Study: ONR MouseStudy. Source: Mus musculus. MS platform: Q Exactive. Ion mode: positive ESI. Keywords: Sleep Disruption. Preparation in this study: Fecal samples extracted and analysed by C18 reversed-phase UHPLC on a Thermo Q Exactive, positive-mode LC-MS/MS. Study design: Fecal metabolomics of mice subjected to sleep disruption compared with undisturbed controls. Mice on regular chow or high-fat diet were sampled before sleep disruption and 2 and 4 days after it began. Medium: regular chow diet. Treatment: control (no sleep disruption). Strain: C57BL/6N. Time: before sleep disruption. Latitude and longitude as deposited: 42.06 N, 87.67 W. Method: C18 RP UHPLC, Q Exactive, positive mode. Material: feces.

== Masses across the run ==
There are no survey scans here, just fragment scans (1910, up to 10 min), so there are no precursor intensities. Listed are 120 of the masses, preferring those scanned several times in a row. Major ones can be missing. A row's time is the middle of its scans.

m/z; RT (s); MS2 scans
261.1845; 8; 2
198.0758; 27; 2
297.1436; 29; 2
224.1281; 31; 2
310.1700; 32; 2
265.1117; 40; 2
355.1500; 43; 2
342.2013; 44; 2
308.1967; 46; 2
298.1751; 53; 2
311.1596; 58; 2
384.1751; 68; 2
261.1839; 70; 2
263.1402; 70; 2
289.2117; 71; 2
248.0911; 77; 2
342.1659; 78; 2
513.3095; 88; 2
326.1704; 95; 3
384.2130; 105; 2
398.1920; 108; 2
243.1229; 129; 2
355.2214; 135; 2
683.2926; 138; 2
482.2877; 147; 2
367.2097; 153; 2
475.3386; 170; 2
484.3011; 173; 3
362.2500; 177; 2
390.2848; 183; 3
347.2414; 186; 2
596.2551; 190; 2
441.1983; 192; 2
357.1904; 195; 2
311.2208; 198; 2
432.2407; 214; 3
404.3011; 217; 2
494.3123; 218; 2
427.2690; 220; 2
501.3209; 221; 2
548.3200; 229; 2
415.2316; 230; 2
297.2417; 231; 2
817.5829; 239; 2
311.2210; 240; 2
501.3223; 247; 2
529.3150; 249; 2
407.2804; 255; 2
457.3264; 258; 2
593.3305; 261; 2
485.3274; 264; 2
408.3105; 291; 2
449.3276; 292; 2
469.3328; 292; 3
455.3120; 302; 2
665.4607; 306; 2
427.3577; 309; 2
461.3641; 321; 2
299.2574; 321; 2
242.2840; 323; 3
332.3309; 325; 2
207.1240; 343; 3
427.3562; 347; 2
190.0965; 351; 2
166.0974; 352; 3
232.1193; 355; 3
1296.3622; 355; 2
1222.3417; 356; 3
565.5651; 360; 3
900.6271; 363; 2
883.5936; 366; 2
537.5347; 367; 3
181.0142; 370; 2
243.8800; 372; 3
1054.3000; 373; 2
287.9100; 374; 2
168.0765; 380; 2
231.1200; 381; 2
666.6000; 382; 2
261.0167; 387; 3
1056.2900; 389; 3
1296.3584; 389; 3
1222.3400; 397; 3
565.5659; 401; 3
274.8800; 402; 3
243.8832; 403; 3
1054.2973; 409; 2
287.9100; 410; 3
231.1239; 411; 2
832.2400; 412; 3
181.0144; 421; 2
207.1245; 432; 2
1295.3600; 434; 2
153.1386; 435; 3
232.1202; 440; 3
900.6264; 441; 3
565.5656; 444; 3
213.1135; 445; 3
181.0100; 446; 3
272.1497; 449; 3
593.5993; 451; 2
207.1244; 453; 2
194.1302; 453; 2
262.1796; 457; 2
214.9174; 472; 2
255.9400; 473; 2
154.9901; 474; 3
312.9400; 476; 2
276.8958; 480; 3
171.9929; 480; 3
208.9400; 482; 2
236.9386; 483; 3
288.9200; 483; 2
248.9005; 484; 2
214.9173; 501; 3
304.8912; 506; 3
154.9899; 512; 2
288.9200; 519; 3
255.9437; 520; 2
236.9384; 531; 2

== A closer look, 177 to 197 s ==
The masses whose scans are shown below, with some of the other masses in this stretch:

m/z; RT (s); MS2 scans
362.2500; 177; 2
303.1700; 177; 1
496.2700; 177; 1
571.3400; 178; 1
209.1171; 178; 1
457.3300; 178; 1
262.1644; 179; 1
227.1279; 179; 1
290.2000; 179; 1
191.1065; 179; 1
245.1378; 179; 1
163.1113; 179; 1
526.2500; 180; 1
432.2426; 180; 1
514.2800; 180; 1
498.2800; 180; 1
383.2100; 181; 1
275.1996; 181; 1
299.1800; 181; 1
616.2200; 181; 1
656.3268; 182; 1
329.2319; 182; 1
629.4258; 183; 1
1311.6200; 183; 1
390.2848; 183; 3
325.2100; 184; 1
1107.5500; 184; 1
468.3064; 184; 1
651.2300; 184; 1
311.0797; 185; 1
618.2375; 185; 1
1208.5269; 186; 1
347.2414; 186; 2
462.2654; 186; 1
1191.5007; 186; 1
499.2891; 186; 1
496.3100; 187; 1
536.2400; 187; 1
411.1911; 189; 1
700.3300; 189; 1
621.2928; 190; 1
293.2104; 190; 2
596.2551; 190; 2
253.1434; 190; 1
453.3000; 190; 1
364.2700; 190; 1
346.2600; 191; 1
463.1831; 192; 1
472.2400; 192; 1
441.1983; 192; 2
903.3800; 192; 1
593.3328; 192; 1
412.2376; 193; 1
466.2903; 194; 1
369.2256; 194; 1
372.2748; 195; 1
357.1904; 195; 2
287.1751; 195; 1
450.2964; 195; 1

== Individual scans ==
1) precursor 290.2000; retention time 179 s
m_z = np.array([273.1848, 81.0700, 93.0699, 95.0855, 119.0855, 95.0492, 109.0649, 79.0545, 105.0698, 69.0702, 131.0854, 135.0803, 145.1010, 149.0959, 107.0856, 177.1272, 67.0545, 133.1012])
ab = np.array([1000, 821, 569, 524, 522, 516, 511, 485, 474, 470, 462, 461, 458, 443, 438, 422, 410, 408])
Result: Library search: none. No formula scored well. Small ions: 95.0855 C7H11+, 81.0700 C6H9+, 79.0545 C6H7+, 69.0702 C5H9+, 67.0545 C5H7+.

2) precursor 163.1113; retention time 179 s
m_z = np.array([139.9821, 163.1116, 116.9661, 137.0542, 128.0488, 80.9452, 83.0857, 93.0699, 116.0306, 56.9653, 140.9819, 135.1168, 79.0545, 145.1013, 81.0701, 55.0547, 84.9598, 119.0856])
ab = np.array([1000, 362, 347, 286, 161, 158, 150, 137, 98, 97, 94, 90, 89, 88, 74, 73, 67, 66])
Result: Ion formula probably C11H15O+. Possibly formed in the source. Much of the strong signal is not assigned to this ion.

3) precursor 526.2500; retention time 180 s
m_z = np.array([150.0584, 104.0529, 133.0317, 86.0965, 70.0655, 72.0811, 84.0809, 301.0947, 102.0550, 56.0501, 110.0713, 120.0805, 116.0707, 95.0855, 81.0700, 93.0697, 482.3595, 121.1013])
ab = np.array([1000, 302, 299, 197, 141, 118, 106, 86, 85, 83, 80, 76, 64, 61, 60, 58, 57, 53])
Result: Ion formula probably C26H37N3NaO7+. Another ion of the same compound would help confirm this. Much of the strong signal is not assigned to this ion.

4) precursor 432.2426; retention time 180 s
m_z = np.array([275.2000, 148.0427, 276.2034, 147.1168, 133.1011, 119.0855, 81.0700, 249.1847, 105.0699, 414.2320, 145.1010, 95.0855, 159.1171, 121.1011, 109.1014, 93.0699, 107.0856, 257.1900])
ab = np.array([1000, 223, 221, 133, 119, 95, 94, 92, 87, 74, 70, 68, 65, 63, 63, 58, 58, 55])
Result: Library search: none. Ranked ion formulas (unconfirmed): C21H38NO6S+, score 0.38. Small ions: 159.1171 C12H15+, 147.1168 C11H15+, 145.1010 C11H13+, 133.1011 C10H13+, 119.0855 C9H11+, 109.1014 C8H13+, 107.0856 C8H11+, 105.0699 C8H9+, 95.0855 C7H11+, 93.0699 C7H9+, 81.0700 C6H9+.

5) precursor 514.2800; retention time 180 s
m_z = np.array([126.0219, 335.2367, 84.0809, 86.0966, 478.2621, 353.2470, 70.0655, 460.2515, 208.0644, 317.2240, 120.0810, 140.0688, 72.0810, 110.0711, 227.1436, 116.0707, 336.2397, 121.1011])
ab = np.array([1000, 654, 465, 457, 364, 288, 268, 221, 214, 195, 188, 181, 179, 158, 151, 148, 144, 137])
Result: Ion C26H44NO7S+, likely [M+H]+ of C26H43NO7S; structure open.
Candidates for C26H43NO7S [M+H]+, with the chance of each:
- CC(CCC(=O)NCCS(=O)(=O)O)C1CCC2C3C(=O)C(O)C4CC(O)CCC4(C)C3CCC12C (in silico) 0.06
- 7-oxo-taurodeoxycholate, CC(CCC(=O)NCCS(=O)(=O)O)C1CCC2C3C(=O)CC4CC(O)CCC4(C)C3CC(O)C12C 0.06
- none of these 0.88
Peaks:
- 478.2621 C26H40NO5S+ (2 H2O lost)
- 460.2515 C26H38NO4S+ (3 H2O lost)
- 353.2470 C24H33O2+
- 335.2367 C24H31O+
- 317.2240 C24H29+
- 227.1436 C16H19O+
- 208.0644 C7H14NO4S+
- 126.0219 C2H8NO3S+
- 120.0810 C8H10N+
- 116.0707 C5H10NO2+
- 86.0966 C5H12N+
- 84.0809 C5H10N+
- 72.0810 C4H10N+
- 70.0655 C4H8N+

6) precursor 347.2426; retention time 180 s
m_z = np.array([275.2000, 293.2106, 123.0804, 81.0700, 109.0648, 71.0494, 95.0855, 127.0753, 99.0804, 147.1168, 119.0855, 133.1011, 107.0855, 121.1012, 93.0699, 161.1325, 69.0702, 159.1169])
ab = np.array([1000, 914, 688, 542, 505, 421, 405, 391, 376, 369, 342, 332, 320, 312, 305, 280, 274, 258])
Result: Ion C18H35O6+, likely [M+H]+ of C18H34O6; structure open.
Peaks:
- 293.2106 C18H29O3+ (3 H2O lost)
- 275.2000 C18H27O2+
- 161.1325 C12H17+
- 159.1169 C12H15+
- 147.1168 C11H15+
- 133.1011 C10H13+
- 127.0753 C7H11O2+
- 123.0804 C8H11O+
- 119.0855 C9H11+
- 109.0648 C7H9O+
- 107.0855 C8H11+
- 99.0804 C6H11O+
- 95.0855 C7H11+
- 93.0699 C7H9+
- 81.0700 C6H9+
- 71.0494 C4H7O+
- 69.0702 C5H9+

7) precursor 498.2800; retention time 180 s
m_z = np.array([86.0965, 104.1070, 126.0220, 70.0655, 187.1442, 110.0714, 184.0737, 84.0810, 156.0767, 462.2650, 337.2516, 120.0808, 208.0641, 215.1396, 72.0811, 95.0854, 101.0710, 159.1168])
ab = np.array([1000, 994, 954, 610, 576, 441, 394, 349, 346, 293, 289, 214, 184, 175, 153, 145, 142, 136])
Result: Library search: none. Ranked ion formulas (unconfirmed): C24H40N3O8+, score 0.11. Small ions: 159.1168 C12H15+, 120.0808 C8H10N+, 104.1070 C5H14NO+, 101.0710 C4H9N2O+, 95.0854 C7H11+, 86.0965 C5H12N+, 84.0810 C5H10N+, 72.0811 C4H10N+, 70.0655 C4H8N+.

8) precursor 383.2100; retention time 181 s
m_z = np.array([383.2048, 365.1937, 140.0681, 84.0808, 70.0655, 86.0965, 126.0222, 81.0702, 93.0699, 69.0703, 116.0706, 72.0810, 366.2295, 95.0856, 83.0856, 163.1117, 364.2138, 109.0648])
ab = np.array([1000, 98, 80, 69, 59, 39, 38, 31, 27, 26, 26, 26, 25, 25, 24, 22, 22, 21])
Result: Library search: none. No formula scored well. Small ions: 116.0706 C5H10NO2+, 95.0856 C7H11+, 93.0699 C7H9+, 86.0965 C5H12N+, 84.0808 C5H10N+, 83.0856 C6H11+, 81.0702 C6H9+, 72.0810 C4H10N+, 70.0655 C4H8N+, 69.0703 C5H9+.

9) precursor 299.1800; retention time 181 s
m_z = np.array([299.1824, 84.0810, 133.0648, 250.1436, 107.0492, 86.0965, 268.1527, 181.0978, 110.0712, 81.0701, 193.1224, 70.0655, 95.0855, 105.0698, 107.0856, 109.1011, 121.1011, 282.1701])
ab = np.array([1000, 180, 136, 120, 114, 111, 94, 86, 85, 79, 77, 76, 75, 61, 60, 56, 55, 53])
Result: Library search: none. No formula scored well. Small ions: 109.1011 C8H13+, 107.0856 C8H11+, 105.0698 C8H9+, 95.0855 C7H11+, 86.0965 C5H12N+, 84.0810 C5H10N+, 81.0701 C6H9+, 70.0655 C4H8N+.

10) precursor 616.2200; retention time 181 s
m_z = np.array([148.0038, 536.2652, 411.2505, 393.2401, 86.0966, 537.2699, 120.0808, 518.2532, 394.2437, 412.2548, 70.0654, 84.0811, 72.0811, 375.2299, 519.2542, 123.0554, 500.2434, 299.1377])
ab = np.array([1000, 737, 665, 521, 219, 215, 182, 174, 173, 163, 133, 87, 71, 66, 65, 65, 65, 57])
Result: Ion C26H43NNaO10S2+, likely [M+Na]+ of C26H43NO10S2; structure open. Class: Steroids and steroid derivatives.
Candidates for C26H43NO10S2 [M+Na]+, with the chance of each:
- CC(CCC(=O)NCCS(=O)(=O)O)C1CCC2C3C(=O)CC4CC(OS(=O)(=O)O)CCC4(C)C3CC(O)C12C (in silico) 0.07
- CC(CCC(=O)NCCS(=O)(=O)O)C1CCC2C3C(OS(=O)(=O)O)CC4CC(=O)CCC4(C)C3CC(O)C12C (in silico) 0.04
- none of these 0.89
Peaks:
- 536.2652 C26H43NNaO7S+ (SO3 lost)
- 518.2532 C26H41NNaO6S+ (H2O4S lost)
- 120.0808 C8H10N+
- 86.0966 C5H12N+
- 84.0811 C5H10N+
- 72.0811 C4H10N+
- 70.0654 C4H8N+

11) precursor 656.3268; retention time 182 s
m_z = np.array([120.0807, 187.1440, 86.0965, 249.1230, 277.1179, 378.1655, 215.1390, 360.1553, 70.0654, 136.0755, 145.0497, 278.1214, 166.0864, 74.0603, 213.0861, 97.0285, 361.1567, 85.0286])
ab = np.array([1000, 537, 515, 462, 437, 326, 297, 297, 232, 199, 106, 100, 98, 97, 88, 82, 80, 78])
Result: Ion C33H46N5O9+, likely [M+H]+ of C33H45N5O9; structure open.
Candidates for C33H45N5O9 [M+H]+, with the chance of each:
- CCC(C)C(NC(=O)C(NC(=O)C(CCC(=O)O)NC(=O)C(N)Cc1ccccc1)C(C)O)C(=O)NC(Cc1ccccc1)C(=O)O (in silico) 0.07
- CC(C)CC(NC(=O)C(NC(=O)C(CCC(=O)O)NC(=O)C(N)Cc1ccccc1)C(C)O)C(=O)NC(Cc1ccccc1)C(=O)O (in silico) 0.06
- none of these 0.87
Peaks:
- 378.1655 C18H24N3O6+
- 360.1553 C18H22N3O5+
- 277.1179 C14H17N2O4+
- 249.1230 C13H17N2O3+
- 215.1390 C10H19N2O3+
- 213.0861 C9H13N2O4+
- 187.1440 C9H19N2O2+
- 166.0864 C9H12NO2+
- 136.0755 C8H10NO+
- 120.0807 C8H10N+
- 97.0285 C5H5O2+
- 86.0965 C5H12N+
- 85.0286 C4H5O2+
- 74.0603 C3H8NO+
- 70.0654 C4H8N+

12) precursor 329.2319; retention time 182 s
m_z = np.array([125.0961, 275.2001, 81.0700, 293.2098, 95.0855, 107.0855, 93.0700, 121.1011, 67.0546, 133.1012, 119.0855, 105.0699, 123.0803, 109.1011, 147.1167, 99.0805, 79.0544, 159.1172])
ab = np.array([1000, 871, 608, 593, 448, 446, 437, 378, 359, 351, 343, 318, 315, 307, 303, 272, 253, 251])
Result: Elutes with scan 6, and the two masses fit one molecule, C18H34O6, as [M+H]+ there and [M+H-H2O]+ here. From this scan alone: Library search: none. No formula scored well. Mass differences fit 2 H2O to 293.2098, 3 H2O to 275.2001. Small ions: 159.1172 C12H15+, 147.1167 C11H15+, 133.1012 C10H13+, 119.0855 C9H11+, 109.1011 C8H13+, 107.0855 C8H11+, 105.0699 C8H9+, 95.0855 C7H11+, 93.0700 C7H9+, 81.0700 C6H9+, 79.0544 C6H7+, 67.0546 C5H7+.

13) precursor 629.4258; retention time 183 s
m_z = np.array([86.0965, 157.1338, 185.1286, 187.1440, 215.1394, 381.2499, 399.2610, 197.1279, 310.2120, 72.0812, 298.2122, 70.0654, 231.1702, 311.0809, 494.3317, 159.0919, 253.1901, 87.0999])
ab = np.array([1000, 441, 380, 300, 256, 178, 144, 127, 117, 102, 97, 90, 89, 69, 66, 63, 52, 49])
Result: Ion C30H57N6O8+, likely [M+H]+ of C30H56N6O8; structure open.
Peaks:
- 494.3317 C25H44N5O5+ (C5H13NO3 lost)
- 399.2610 C19H35N4O5+
- 311.0809 C20H11N2O2+
- 310.2120 C16H28N3O3+
- 298.2122 C15H28N3O3+
- 253.1901 C14H25N2O2+
- 231.1702 C11H23N2O3+
- 215.1394 C10H19N2O3+
- 197.1279 C10H17N2O2+
- 187.1440 C9H19N2O2+
- 185.1286 C9H17N2O2+
- 159.0919 C10H11N2+
- 157.1338 C8H17N2O+
- 86.0965 C5H12N+
- 72.0812 C4H10N+
- 70.0654 C4H8N+

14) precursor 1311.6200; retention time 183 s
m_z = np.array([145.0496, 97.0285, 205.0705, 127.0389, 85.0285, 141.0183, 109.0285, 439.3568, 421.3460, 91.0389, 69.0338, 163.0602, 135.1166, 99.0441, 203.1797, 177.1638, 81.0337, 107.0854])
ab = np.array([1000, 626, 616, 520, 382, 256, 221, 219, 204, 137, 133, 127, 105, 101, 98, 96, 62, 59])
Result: The ion is C61H99O30+.
Peaks:
- 439.3568 C30H47O2+
- 421.3460 C30H45O+
- 205.0705 C8H13O6+
- 203.1797 C15H23+
- 177.1638 C13H21+
- 163.0602 C6H11O5+
- 145.0496 C6H9O4+
- 141.0183 C6H5O4+
- 135.1166 C10H15+
- 127.0389 C6H7O3+
- 109.0285 C6H5O2+
- 107.0854 C8H11+
- 99.0441 C5H7O2+
- 97.0285 C5H5O2+
- 91.0389 C3H7O3+
- 85.0285 C4H5O2+
- 81.0337 C5H5O+
- 69.0338 C4H5O+

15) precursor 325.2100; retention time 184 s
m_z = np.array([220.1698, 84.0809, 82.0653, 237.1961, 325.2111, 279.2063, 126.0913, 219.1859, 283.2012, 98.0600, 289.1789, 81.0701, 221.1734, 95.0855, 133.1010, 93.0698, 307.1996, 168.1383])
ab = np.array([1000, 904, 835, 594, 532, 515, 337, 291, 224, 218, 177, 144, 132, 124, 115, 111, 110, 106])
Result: The ion is C17H29N2O4+.
Peaks:
- 325.2111 C17H29N2O4+ precursor
- 307.1996 C17H27N2O3+ (H2O lost)
- 283.2012 C15H27N2O3+ (C2H2O lost)
- 279.2063 C16H27N2O2+ (CH2O2 lost)
- 237.1961 C14H25N2O+ (C3H4O3 lost)
- 220.1698 C14H22NO+ (C3H7NO3 lost)
- 219.1859 C14H23N2+ (C3H6O4 lost)
- 168.1383 C10H18NO+ (C7H11NO3 lost)
- 133.1010 C10H13+ (C7H16N2O4 lost)
- 126.0913 C7H12NO+ (C10H17NO3 lost)
- 98.0600 C5H8NO+
- 95.0855 C7H11+
- 93.0698 C7H9+
- 84.0809 C5H10N+
- 82.0653 C5H8N+
- 81.0701 C6H9+

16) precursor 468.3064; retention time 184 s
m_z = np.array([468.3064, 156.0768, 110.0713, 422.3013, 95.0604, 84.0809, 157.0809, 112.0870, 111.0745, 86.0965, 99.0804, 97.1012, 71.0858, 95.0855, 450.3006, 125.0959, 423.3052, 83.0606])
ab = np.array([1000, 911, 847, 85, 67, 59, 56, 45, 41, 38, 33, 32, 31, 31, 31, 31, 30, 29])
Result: Ion C24H42N3O6+, likely [M+H]+ of C24H41N3O6; structure open.
Peaks:
- 468.3064 C24H42N3O6+ precursor
- 422.3013 C23H40N3O4+ (CH2O2 lost)
- 156.0768 C6H10N3O2+
- 112.0870 C5H10N3+
- 110.0713 C5H8N3+
- 95.0604 C5H7N2+
- 86.0965 C5H12N+
- 84.0809 C5H10N+

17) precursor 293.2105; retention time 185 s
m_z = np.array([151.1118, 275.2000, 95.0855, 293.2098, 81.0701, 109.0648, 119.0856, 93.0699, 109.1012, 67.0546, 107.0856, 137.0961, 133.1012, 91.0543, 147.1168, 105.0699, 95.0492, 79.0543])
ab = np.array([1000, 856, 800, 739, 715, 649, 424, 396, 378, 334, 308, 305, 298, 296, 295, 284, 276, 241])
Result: Formula only (level 4): ion C18H29O3+; adduct uncertain.
Peaks:
- 293.2098 C18H29O3+ precursor
- 275.2000 C18H27O2+ (H2O lost)
- 151.1118 C10H15O+ (C8H14O2 lost)
- 147.1168 C11H15+ (C7H14O3 lost)
- 137.0961 C9H13O+ (C9H16O2 lost)
- 133.1012 C10H13+ (C8H16O3 lost)
- 119.0856 C9H11+ (C9H18O3 lost)
- 109.1012 C8H13+ (C10H16O3 lost)
- 109.0648 C7H9O+ (C11H20O2 lost)
- 107.0856 C8H11+ (C10H18O3 lost)
- 105.0699 C8H9+ (C10H20O3 lost)
- 95.0855 C7H11+ (C11H18O3 lost)
- 95.0492 C6H7O+ (C12H22O2 lost)
- 93.0699 C7H9+
- 91.0543 C7H7+
- 81.0701 C6H9+
- 79.0543 C6H7+
- 67.0546 C5H7+

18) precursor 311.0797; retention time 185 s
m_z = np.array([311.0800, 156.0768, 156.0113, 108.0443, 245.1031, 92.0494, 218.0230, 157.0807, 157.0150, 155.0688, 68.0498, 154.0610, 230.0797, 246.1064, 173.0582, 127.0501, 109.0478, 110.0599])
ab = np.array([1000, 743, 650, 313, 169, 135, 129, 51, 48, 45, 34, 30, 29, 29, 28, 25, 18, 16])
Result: C12H14N4O4S, seen as [M+H]+. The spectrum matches Sulfadimethoxine, c1(OC)cc(NS(=O)(=O)c2ccc(N)cc2)nc(OC)n1 (MSI level 2). Alternative with the same formula: Sulfadoxine (COc1ncnc(NS(=O)(=O)c2ccc(N)cc2)c1OC).
Peaks:
- 311.0800 C12H15N4O4S+ precursor
- 245.1031 C12H13N4O2+ (H2O2S lost)
- 218.0230 C6H8N3O4S+ (C6H7N lost)
- 156.0768 C6H10N3O2+ (C6H5NO2S lost)
- 156.0113 C6H6NO2S+ (C6H9N3O2 lost)
- 154.0610 C6H8N3O2+ (C6H7NO2S lost)
- 127.0501 C5H7N2O2+ (C7H8N2O2S lost)
- 110.0599 C6H8NO+
- 108.0443 C6H6NO+
- 92.0494 C6H6N+

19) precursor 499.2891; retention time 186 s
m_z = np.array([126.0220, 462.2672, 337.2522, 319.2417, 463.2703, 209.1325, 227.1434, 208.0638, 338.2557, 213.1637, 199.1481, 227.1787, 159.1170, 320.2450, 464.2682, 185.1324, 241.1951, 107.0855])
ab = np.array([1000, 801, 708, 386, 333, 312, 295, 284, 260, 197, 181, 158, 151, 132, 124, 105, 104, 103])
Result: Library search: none. No formula scored well. Small ions: 159.1170 C12H15+, 107.0855 C8H11+.

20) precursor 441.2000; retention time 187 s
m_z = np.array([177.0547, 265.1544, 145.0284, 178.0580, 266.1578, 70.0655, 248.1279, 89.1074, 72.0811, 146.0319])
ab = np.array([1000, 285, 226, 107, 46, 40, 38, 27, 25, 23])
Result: Tentative: Diferuloyl putrescine (C24H28N2O6, [M+H]+), COc1cc(C=CC(=O)NCCCCNC(=O)C=Cc2ccc(O)c(OC)c2)ccc1O, or a close isomer.
Peaks:
- 265.1544 C14H21N2O3+ (C10H8O3 lost)
- 248.1279 C14H18NO3+ (C10H11NO3 lost)
- 177.0547 C10H9O3+
- 145.0284 C9H5O2+

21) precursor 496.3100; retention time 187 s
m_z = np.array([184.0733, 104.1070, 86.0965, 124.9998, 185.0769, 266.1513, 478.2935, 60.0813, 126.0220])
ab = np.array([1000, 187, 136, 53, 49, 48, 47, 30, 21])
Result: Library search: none. No formula scored well. Small ions: 104.1070 C5H14NO+, 86.0965 C5H12N+.

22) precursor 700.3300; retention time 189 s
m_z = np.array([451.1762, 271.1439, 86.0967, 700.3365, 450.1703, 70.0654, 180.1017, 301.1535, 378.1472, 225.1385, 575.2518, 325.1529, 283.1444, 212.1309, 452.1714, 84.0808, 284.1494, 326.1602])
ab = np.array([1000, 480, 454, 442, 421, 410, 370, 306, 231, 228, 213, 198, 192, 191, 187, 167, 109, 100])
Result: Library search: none. No formula scored well. Small ions: 86.0967 C5H12N+, 84.0808 C5H10N+, 70.0654 C4H8N+.

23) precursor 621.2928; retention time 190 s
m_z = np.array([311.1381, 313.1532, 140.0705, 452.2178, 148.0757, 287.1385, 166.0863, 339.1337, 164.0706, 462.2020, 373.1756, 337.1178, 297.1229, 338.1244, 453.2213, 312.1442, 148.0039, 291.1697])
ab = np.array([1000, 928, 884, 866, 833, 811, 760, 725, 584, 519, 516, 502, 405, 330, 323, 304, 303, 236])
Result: Ion C33H41N4O8+, likely [M+H]+ of C33H40N4O8; structure open.
Peaks:
- 462.2020 C26H28N3O5+ (C7H13NO3 lost)
- 452.2178 C25H30N3O5+ (C8H11NO3 lost)
- 373.1756 C20H25N2O5+
- 339.1337 C19H19N2O4+
- 338.1244 C16H20NO7+
- 337.1178 C19H17N2O4+
- 311.1381 C18H19N2O3+
- 297.1229 C17H17N2O3+
- 291.1697 C16H23N2O3+
- 287.1385 C16H19N2O3+
- 166.0863 C9H12NO2+
- 164.0706 C9H10NO2+
- 148.0757 C9H10NO+
- 140.0705 C7H10NO2+

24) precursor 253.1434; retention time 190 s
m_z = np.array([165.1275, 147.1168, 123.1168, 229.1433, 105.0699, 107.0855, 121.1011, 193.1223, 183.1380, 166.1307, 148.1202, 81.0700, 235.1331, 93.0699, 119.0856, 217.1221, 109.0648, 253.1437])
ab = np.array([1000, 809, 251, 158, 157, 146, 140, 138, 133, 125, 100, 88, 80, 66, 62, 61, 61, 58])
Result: The ion is C14H21O4+.
Peaks:
- 253.1437 C14H21O4+ precursor
- 235.1331 C14H19O3+ (H2O lost)
- 217.1221 C14H17O2+ (2 H2O lost)
- 193.1223 C12H17O2+ (C2H4O2 lost)
- 183.1380 C11H19O2+ (C3H2O2 lost)
- 165.1275 C11H17O+ (C3H4O3 lost)
- 147.1168 C11H15+ (C3H6O4 lost)
- 123.1168 C9H15+ (C5H6O4 lost)
- 119.0856 C9H11+ (C5H10O4 lost)
- 109.0648 C7H9O+ (C7H12O3 lost)
- 107.0855 C8H11+ (C6H10O4 lost)
- 105.0699 C8H9+ (C6H12O4 lost)
- 93.0699 C7H9+ (C7H12O4 lost)
- 81.0700 C6H9+ (C8H12O4 lost)

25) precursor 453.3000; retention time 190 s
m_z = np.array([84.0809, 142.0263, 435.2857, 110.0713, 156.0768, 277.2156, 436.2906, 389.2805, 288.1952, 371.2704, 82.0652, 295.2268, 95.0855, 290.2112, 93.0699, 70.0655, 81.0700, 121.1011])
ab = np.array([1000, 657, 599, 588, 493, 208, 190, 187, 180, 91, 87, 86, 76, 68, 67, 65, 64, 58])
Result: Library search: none. No formula scored well. Small ions: 95.0855 C7H11+, 93.0699 C7H9+, 84.0809 C5H10N+, 82.0652 C5H8N+, 81.0700 C6H9+, 70.0655 C4H8N+.

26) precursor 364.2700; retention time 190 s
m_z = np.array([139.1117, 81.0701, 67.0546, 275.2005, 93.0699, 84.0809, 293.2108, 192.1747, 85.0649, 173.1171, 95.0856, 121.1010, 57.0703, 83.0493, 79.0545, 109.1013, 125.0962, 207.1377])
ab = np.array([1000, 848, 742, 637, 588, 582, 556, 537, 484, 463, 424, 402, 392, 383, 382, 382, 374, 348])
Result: Elutes with scan 6, and the two masses fit one molecule, C18H34O6, as [M+H]+ there and [M+NH4]+ here. So this ion is probably C18H38NO6+.
Peaks:
- 293.2108 C18H29O3+
- 275.2005 C18H27O2+
- 192.1747 C13H22N+
- 173.1171 C9H17O3+ (C9H21NO3 lost)
- 139.1117 C9H15O+
- 125.0962 C8H13O+
- 109.1013 C8H13+
- 95.0856 C7H11+
- 93.0699 C7H9+
- 85.0649 C5H9O+
- 83.0493 C5H7O+
- 81.0701 C6H9+
- 79.0545 C6H7+
- 67.0546 C5H7+
- 57.0703 C4H9+

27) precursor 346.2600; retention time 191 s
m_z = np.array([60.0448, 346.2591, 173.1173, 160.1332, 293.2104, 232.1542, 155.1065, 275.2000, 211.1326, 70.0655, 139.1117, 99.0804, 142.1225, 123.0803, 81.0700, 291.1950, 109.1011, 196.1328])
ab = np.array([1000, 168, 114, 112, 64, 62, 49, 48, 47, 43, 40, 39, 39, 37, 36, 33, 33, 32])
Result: Ion formula probably C18H36NO5+. A better scan would help confirm this.
Peaks:
- 346.2591 C18H36NO5+ precursor
- 293.2104 C18H29O3+ (2 H2O + NH3 lost)
- 275.2000 C18H27O2+
- 232.1542 C11H22NO4+ (C7H14O lost)
- 173.1173 C9H17O3+ (C9H19NO2 lost)
- 160.1332 C8H18NO2+ (C10H18O3 lost)
- 155.1065 C9H15O2+ (C9H21NO3 lost)

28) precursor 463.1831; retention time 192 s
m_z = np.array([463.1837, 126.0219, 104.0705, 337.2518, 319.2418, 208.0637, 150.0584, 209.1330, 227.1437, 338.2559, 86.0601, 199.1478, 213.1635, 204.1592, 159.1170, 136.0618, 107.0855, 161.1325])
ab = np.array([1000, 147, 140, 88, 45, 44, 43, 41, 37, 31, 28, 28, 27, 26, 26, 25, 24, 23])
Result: Comes out with scan 20, and together they fit one molecule, C24H28N2O6, as [M+H]+ there and [M+Na]+ here. From this scan alone: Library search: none. No formula scored well. Small ions: 161.1325 C12H17+, 159.1170 C12H15+, 107.0855 C8H11+, 104.0705 C4H10NO2+, 86.0601 C4H8NO+.

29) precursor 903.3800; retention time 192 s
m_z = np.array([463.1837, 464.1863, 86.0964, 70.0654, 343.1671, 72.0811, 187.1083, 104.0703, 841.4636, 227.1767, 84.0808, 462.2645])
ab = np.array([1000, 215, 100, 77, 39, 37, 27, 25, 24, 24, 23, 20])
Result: Likely Diferuloyl putrescine, COc1cc(C=CC(=O)NCCCCNC(=O)C=Cc2ccc(O)c(OC)c2)ccc1O (C24H28N2O6, [2M+Na]+). Another ion of the same compound would help confirm this.
Peaks:
- 86.0964 C5H12N+
- 70.0654 C4H8N+

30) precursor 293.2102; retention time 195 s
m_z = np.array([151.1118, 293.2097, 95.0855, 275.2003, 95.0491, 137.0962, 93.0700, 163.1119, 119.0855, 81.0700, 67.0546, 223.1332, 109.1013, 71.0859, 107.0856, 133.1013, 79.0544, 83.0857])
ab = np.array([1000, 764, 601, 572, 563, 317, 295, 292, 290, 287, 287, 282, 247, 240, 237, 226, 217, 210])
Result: Precursor ion composition C18H29O3+; no structure assigned.
Peaks:
- 293.2097 C18H29O3+ precursor
- 275.2003 C18H27O2+ (H2O lost)
- 223.1332 C13H19O3+ (C5H10 lost)
- 163.1119 C11H15O+ (C7H14O2 lost)
- 151.1118 C10H15O+ (C8H14O2 lost)
- 137.0962 C9H13O+ (C9H16O2 lost)
- 133.1013 C10H13+ (C8H16O3 lost)
- 119.0855 C9H11+ (C9H18O3 lost)
- 109.1013 C8H13+ (C10H16O3 lost)
- 107.0856 C8H11+ (C10H18O3 lost)
- 95.0855 C7H11+ (C11H18O3 lost)
- 95.0491 C6H7O+ (C12H22O2 lost)
- 93.0700 C7H9+
- 83.0857 C6H11+
- 81.0700 C6H9+
- 79.0544 C6H7+
- 71.0859 C5H11+
- 67.0546 C5H7+

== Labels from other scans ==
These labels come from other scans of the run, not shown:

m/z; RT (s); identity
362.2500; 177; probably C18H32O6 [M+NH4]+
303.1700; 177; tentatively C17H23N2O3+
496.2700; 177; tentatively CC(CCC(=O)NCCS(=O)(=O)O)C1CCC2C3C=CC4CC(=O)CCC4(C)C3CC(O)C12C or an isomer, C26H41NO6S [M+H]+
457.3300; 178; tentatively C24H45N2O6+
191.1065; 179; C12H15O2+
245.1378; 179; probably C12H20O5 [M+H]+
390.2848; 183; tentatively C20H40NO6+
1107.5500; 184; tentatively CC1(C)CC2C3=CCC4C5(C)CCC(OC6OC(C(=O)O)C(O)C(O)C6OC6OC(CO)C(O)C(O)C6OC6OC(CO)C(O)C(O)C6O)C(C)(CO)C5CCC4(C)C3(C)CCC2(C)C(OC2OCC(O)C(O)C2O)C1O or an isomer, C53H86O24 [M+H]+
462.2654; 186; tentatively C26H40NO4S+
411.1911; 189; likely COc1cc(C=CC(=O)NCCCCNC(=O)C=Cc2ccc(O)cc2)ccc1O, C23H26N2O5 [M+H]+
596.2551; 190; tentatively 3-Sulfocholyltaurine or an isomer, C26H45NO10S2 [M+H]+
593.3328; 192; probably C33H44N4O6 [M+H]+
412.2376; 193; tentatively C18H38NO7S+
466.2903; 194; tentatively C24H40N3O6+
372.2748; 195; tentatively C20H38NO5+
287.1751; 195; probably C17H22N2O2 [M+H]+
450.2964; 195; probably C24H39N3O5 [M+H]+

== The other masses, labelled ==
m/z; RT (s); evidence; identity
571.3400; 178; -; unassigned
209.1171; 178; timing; probably [M+H-2H2O]+ of the molecule that gives 245.1378 (C12H20O5)
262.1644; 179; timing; probably [M+NH4]+ of the molecule that gives 245.1378 (C12H20O5)
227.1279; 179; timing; probably [M+H-H2O]+ of the molecule that gives 245.1378 (C12H20O5)
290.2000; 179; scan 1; unassigned
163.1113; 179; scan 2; tentatively C11H15O+ (the spectrum may be mixed)
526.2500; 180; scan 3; tentatively C26H37N3NaO7+ (the spectrum may be mixed)
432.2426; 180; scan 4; unassigned
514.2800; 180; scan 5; probably C26H43NO7S [M+H]+
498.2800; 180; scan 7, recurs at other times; unassigned (perhaps background, or a peak's tail)
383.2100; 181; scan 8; unassigned
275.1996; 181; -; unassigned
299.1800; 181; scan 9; unassigned
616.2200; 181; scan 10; probably C26H43NO10S2 [M+Na]+
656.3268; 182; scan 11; probably C33H45N5O9 [M+H]+
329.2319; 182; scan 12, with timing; probably [M+H-H2O]+ of the molecule that gives 347.2414 (C18H34O6)
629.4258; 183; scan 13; probably C30H56N6O8 [M+H]+
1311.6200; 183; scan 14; C61H99O30+
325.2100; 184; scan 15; C17H29N2O4+
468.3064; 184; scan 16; probably C24H41N3O6 [M+H]+
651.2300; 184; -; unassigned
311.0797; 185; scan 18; putatively Sulfadimethoxine or an isomer, C12H14N4O4S [M+H]+, often an added standard
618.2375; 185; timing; probably [M+Na]+ of the molecule that gives 596.2551 (tentatively 3-Sulfocholyltaurine or an isomer)
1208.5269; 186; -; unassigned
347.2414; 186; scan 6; probably C18H34O6 [M+H]+
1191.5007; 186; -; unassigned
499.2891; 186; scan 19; unassigned
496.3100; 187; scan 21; unassigned
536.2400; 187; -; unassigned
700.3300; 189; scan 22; unassigned
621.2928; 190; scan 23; probably C33H40N4O8 [M+H]+
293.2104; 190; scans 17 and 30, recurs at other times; C18H29O3+ (perhaps background, or a peak's tail)
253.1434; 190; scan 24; C14H21O4+
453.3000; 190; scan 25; unassigned
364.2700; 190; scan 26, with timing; probably [M+NH4]+ of the molecule that gives 347.2414 (C18H34O6)
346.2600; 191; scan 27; tentatively C18H36NO5+
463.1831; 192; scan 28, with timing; probably [M+Na]+ of the molecule that gives 903.3800 (likely Diferuloyl putrescine)
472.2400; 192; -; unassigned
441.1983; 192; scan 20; tentatively Diferuloyl putrescine or an isomer, C24H28N2O6 [M+H]+
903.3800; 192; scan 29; likely Diferuloyl putrescine, C24H28N2O6 [2M+Na]+
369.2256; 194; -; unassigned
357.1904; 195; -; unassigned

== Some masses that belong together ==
- At 179 s, 4 masses probably come from one molecule, C12H20O5: 245.1378 [M+H]+, 262.1644 [M+NH4]+, 227.1279 [M+H-H2O]+ and 209.1171 [M+H-2H2O]+.
- At 186 s, 3 masses probably come from one molecule, C18H34O6: 347.2414 [M+H]+, 364.2700 [M+NH4]+ and 329.2319 [M+H-H2O]+.
- At 190 s, 2 masses probably come from one molecule, tentatively 3-Sulfocholyltaurine or an isomer (C26H45NO10S2): 596.2551 [M+H]+ and 618.2375 [M+Na]+.
- At 192 s, 2 masses probably come from one molecule, likely Diferuloyl putrescine (C24H28N2O6): 903.3800 [2M+Na]+ and 463.1831 [M+Na]+.